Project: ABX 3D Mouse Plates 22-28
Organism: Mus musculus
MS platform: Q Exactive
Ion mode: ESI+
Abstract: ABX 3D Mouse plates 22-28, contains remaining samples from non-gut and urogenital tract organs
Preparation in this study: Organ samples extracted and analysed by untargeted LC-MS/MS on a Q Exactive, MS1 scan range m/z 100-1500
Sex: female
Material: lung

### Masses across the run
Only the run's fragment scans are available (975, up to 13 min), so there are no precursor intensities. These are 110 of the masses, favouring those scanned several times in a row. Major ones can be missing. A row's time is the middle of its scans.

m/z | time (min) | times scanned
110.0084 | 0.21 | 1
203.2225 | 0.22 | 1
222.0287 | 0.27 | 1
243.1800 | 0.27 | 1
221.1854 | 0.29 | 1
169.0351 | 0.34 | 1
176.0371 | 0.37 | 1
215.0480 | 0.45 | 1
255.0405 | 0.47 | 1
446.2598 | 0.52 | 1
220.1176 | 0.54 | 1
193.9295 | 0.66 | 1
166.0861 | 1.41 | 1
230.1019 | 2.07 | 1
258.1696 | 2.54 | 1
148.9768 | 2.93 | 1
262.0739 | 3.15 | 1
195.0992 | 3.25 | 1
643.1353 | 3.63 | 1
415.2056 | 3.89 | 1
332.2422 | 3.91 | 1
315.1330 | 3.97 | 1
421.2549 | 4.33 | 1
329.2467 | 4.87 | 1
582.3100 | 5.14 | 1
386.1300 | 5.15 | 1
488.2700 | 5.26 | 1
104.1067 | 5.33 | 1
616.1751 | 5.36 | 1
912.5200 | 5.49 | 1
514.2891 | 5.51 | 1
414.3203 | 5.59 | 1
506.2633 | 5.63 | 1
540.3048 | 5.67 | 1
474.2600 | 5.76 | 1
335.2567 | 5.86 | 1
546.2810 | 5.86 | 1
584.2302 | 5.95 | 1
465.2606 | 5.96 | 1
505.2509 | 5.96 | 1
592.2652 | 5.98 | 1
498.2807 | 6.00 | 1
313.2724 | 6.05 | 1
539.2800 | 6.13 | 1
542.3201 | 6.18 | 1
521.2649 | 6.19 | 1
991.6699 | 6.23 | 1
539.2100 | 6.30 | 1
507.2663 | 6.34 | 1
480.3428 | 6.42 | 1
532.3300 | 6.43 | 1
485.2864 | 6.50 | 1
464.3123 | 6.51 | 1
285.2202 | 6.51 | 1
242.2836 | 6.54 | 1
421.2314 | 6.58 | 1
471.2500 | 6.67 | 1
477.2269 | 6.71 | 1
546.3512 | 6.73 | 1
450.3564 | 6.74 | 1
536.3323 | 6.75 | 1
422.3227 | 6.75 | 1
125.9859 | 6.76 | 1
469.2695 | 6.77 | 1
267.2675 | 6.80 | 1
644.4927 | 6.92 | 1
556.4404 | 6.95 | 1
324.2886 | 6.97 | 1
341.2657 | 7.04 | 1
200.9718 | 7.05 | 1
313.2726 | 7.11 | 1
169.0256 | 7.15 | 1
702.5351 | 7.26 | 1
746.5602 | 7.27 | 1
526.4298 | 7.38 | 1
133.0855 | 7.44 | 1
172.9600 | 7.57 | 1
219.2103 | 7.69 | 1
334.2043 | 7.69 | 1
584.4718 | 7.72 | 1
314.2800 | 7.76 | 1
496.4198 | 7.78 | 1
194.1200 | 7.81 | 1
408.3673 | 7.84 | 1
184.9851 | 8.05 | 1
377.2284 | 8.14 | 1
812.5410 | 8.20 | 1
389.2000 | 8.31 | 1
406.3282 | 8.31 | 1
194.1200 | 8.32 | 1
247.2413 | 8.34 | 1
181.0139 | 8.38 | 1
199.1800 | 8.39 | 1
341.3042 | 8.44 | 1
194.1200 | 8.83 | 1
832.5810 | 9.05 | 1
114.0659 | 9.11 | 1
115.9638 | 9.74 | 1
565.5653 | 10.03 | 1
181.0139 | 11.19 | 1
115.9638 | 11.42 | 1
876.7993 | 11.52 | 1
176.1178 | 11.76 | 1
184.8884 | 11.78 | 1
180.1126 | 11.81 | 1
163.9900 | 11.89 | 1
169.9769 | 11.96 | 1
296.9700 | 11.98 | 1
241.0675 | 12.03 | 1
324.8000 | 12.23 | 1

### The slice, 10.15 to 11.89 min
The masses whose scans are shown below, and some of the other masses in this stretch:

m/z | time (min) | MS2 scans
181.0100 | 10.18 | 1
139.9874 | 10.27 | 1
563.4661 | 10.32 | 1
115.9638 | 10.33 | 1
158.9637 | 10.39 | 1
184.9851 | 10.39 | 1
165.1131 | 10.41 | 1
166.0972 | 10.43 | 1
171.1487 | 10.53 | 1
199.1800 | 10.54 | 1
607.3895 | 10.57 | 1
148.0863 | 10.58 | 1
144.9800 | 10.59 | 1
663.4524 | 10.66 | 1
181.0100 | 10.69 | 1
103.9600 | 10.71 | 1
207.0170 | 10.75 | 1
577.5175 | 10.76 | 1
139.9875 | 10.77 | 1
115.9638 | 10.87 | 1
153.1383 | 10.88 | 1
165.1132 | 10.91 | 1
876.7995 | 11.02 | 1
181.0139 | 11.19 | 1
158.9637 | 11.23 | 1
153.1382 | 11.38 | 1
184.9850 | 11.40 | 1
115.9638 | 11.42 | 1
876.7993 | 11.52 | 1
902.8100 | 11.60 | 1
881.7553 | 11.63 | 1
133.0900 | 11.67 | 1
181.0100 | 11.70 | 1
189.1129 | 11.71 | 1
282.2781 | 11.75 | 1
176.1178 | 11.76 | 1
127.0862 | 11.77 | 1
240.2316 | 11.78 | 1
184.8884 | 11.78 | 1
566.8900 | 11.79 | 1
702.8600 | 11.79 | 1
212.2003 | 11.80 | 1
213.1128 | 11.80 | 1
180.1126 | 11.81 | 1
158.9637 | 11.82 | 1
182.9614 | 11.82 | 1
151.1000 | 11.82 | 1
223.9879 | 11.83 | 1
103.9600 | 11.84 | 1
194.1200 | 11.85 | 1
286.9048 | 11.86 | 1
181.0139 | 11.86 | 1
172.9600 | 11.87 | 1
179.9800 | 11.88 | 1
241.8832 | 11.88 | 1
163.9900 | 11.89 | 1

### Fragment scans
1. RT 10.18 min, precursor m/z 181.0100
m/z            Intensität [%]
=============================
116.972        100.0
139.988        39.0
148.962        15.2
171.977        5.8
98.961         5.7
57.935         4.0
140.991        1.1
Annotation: Likely inorganic or metal-containing ion. Estimated probability 0.80.

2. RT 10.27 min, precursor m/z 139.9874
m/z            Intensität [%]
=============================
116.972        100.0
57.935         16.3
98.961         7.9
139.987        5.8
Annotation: Likely inorganic or metal-containing ion. Estimated probability 0.80.

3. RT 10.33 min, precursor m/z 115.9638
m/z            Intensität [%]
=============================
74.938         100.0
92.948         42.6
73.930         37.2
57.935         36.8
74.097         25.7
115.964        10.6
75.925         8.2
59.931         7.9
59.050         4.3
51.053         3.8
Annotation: Likely inorganic or metal-containing ion. Estimated probability 0.80.

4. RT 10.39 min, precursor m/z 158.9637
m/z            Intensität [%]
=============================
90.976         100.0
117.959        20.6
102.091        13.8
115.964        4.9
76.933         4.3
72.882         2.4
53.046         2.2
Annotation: Likely salt cluster ion. Estimated probability 0.80.

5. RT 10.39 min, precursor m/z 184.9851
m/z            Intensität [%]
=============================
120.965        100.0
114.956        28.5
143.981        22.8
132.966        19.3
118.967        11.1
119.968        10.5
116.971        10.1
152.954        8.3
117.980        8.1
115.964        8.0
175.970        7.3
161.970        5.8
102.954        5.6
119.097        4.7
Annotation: Likely inorganic or metal-containing ion. Estimated probability 0.80.

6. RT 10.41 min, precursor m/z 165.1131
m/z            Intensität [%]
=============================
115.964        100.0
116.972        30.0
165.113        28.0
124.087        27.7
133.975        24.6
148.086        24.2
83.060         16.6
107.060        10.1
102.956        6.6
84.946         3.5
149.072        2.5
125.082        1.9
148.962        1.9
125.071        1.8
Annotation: Tentative composition C8H13N4+. This scan alone may not settle the call. Some main peaks are unassigned, so the spectrum may be mixed.

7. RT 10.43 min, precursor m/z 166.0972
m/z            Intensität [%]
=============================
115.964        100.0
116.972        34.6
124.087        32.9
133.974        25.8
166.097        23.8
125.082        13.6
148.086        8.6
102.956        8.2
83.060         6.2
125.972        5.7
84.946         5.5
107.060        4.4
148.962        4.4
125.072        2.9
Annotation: Ion formula C8H12N3O+; adduct and structure open. This scan alone may not settle the call. Some main peaks are unassigned, so the spectrum may be mixed.

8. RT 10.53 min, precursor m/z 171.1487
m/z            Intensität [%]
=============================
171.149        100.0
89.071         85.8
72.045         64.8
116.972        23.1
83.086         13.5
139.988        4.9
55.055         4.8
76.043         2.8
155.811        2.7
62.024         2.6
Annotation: [M+H]+ of C9H18N2O; best candidate, uncertain: 3-Cyclohexyl-1,1-dimethylurea, CN(C)C(=O)NC1CCCCC1. Estimated probability 0.57.
Fragment ions: m/z 171.149 precursor | m/z 89.071 C3H9N2O+ loss of C6H10 | m/z 83.086 C6H11+ loss of C3H8N2O | m/z 72.045 C3H6NO+ loss of C6H13N | m/z 55.055 C4H7+
Ranked candidates for C9H18N2O [M+H]+: 3-Cyclohexyl-1,1-dimethylurea, CN(C)C(=O)NC1CCCCC1, p=57% | not listed, p=43%

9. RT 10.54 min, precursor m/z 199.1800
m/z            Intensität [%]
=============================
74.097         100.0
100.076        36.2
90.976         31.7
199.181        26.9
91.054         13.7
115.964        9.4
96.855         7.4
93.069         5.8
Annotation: Tentative composition C11H23N2O+. Estimated probability 0.61.
Fragment ions: m/z 199.181 precursor | m/z 100.076 C5H10NO+ loss of C6H13N | m/z 93.069 C7H9+ | m/z 91.054 C7H7+ | m/z 74.097 C4H12N+
Ranked candidates for C11H22N2O [M+H]+: 3-cyclohexyl-1,1-diethylurea, CCN(CC)C(=O)NC1CCCCC1, p=49% | not listed, p=51%

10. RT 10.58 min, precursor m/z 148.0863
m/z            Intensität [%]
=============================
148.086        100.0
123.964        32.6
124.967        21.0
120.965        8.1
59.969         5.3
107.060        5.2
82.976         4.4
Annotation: Ion formula C8H10N3+; adduct and structure open. This scan alone may not settle the call.

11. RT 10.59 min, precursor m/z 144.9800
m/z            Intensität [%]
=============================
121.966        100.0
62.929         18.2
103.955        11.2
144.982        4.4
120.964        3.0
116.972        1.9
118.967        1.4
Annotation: Likely inorganic or metal-containing ion. This scan alone may not settle the call. Estimated probability 0.72.

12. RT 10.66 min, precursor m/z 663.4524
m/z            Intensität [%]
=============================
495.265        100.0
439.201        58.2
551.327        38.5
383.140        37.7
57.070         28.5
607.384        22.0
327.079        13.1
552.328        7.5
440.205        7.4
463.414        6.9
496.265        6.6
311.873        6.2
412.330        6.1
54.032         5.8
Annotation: [M+H]+ of C42H63O4P, probably Tris(2,4-di-tert-butylphenyl)phosphate, CC(C)(C)c1ccc(OP(=O)(Oc2ccc(C(C)(C)C)cc2C(C)(C)C)Oc2ccc(C(C)(C)C)cc2C(C)(C)C)c(C(C)(C)C)c1. Estimated probability 0.81.
Fragment ions: m/z 551.327 C34H48O4P+ | m/z 495.265 C30H40O4P+ | m/z 439.201 C26H32O4P+ | m/z 383.140 C22H24O4P+ | m/z 57.070 C4H9+ from *C(C)(C)C
Ranked candidates for C42H63O4P [M+H]+: Tris(2,4-di-tert-butylphenyl)phosphate, CC(C)(C)c1ccc(OP(=O)(Oc2ccc(C(C)(C)C)cc2C(C)(C)C)Oc2ccc(C(C)(C)C)cc2C(C)(C)C)c(C(C)(C)C)c1, p=81% | not listed, p=19%

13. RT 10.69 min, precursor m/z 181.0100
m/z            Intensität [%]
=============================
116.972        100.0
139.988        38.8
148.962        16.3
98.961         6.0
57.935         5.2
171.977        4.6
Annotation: Likely inorganic or metal-containing ion. Estimated probability 0.80.

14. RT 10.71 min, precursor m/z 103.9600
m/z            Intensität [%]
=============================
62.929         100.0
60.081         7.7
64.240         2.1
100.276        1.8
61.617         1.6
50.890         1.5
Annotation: Likely inorganic or metal-containing ion. This scan alone may not settle the call. Estimated probability 0.78.

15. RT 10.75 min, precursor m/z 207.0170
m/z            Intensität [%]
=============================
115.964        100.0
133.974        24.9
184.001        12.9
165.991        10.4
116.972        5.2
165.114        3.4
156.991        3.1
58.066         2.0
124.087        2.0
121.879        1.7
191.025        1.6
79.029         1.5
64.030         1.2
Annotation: Likely inorganic or metal-containing ion. This scan alone may not settle the call. Estimated probability 0.78.

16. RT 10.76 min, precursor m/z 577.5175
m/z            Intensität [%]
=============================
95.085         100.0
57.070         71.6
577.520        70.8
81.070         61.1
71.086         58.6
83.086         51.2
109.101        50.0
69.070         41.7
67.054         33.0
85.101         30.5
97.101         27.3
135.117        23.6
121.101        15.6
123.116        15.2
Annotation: Ion formula C37H69O4+; adduct and structure open. Estimated probability 1.00. Likely class: Glycerolipids.
Fragment ions: m/z 577.520 precursor | m/z 135.117 C10H15+ | m/z 123.116 C9H15+ | m/z 121.101 C9H13+ | m/z 109.101 C8H13+ | m/z 97.101 C7H13+ | m/z 95.085 C7H11+ | m/z 85.101 C6H13+ | m/z 83.086 C6H11+ | m/z 81.070 C6H9+ | m/z 71.086 C5H11+ | m/z 69.070 C5H9+ | m/z 67.054 C5H7+ | m/z 57.070 C4H9+

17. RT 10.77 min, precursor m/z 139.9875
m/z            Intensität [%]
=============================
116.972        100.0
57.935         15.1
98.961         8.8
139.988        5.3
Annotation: Likely inorganic or metal-containing ion. Estimated probability 0.80.

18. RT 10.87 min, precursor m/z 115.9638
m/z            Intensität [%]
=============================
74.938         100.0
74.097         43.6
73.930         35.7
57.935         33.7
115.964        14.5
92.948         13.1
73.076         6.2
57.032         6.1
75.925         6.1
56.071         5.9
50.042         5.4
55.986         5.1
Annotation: Likely inorganic or metal-containing ion. Estimated probability 0.80.

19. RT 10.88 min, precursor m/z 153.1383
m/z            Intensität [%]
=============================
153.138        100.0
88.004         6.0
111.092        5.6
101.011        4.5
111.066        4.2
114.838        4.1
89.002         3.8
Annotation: Tentative composition C9H17N2+. This scan alone may not settle the call.

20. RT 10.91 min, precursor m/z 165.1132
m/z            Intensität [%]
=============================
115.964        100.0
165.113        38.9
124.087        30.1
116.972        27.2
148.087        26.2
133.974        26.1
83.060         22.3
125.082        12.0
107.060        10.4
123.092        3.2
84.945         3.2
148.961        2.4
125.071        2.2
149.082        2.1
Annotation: Tentative composition C8H13N4+. Some main peaks are unassigned, so the spectrum may be mixed.

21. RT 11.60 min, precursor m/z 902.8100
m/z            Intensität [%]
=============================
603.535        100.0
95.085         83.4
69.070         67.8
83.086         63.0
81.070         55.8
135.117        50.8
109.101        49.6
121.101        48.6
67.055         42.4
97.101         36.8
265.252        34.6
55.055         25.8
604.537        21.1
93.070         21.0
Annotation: Ion C57H108NO6+, likely [M+NH4]+ of C57H104O6; structure open. Estimated probability 0.97. Likely class: Glycerolipids.
Fragment ions: m/z 603.535 C39H71O4+ | m/z 265.252 C18H33O+ | m/z 135.117 C10H15+ | m/z 121.101 C9H13+ | m/z 109.101 C8H13+ | m/z 97.101 C7H13+ | m/z 95.085 C7H11+ | m/z 93.070 C7H9+ | m/z 83.086 C6H11+ | m/z 81.070 C6H9+ | m/z 69.070 C5H9+ | m/z 67.055 C5H7+ | m/z 55.055 C4H7+

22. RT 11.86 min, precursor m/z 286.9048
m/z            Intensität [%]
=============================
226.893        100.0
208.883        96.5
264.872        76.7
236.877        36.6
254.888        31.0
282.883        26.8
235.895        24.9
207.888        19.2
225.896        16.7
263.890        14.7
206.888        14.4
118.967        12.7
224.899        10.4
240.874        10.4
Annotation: Likely inorganic or metal-containing ion. Estimated probability 0.80.

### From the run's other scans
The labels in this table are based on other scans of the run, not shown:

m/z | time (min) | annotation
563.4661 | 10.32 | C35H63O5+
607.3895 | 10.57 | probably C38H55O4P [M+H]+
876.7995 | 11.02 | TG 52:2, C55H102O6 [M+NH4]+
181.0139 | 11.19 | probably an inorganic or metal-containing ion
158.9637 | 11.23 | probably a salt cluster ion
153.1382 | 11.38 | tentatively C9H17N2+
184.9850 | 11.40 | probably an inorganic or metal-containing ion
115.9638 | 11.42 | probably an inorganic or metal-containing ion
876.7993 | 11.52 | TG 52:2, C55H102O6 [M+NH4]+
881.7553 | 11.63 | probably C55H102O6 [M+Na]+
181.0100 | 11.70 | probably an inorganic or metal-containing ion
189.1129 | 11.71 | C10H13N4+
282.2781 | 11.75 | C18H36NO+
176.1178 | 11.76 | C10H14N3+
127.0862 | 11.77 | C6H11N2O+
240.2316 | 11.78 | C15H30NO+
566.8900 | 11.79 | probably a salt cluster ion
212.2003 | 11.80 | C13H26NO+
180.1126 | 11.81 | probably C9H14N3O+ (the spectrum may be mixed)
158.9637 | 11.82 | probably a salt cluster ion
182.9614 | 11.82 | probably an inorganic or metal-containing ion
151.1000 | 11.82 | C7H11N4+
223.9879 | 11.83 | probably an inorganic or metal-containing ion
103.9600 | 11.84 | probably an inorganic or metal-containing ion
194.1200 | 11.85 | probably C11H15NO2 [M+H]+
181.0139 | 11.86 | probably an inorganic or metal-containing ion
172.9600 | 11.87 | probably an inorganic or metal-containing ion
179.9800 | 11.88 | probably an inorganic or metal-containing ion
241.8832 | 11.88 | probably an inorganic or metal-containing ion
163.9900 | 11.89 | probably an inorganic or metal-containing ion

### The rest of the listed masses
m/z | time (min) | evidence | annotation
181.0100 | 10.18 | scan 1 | probably an inorganic or metal-containing ion
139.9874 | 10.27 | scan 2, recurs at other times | probably an inorganic or metal-containing ion (perhaps background, or a peak's tail)
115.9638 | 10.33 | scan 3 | probably an inorganic or metal-containing ion
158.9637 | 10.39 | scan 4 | probably a salt cluster ion
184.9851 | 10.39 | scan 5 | probably an inorganic or metal-containing ion
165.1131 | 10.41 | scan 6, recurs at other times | tentatively C8H13N4+ (the spectrum may be mixed) (perhaps background, or a peak's tail)
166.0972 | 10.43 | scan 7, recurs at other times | probably C8H12N3O+ (the spectrum may be mixed) (perhaps background, or a peak's tail)
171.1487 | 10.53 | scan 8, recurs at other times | tentatively 3-Cyclohexyl-1,1-dimethylurea, C9H18N2O [M+H]+ (perhaps background, or a peak's tail)
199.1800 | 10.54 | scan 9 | tentatively C11H23N2O+
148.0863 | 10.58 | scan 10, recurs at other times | probably C8H10N3+ (perhaps background, or a peak's tail)
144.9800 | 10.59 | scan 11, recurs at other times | probably an inorganic or metal-containing ion (perhaps background, or a peak's tail)
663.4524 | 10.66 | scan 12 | likely Tris(2,4-di-tert-butylphenyl)phosphate, C42H63O4P [M+H]+, usually a lab contaminant
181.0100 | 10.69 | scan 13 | probably an inorganic or metal-containing ion
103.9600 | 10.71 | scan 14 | probably an inorganic or metal-containing ion
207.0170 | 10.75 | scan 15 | probably an inorganic or metal-containing ion
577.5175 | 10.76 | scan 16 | C37H69O4+
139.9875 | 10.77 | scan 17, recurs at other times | probably an inorganic or metal-containing ion (perhaps background, or a peak's tail)
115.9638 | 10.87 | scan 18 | probably an inorganic or metal-containing ion
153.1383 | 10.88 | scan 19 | tentatively C9H17N2+
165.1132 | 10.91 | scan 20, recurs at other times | tentatively C8H13N4+ (the spectrum may be mixed) (perhaps background, or a peak's tail)
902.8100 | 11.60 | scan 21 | probably C57H104O6 [M+NH4]+
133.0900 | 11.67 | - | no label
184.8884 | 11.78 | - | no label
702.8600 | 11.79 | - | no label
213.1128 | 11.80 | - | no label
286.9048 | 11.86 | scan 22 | probably an inorganic or metal-containing ion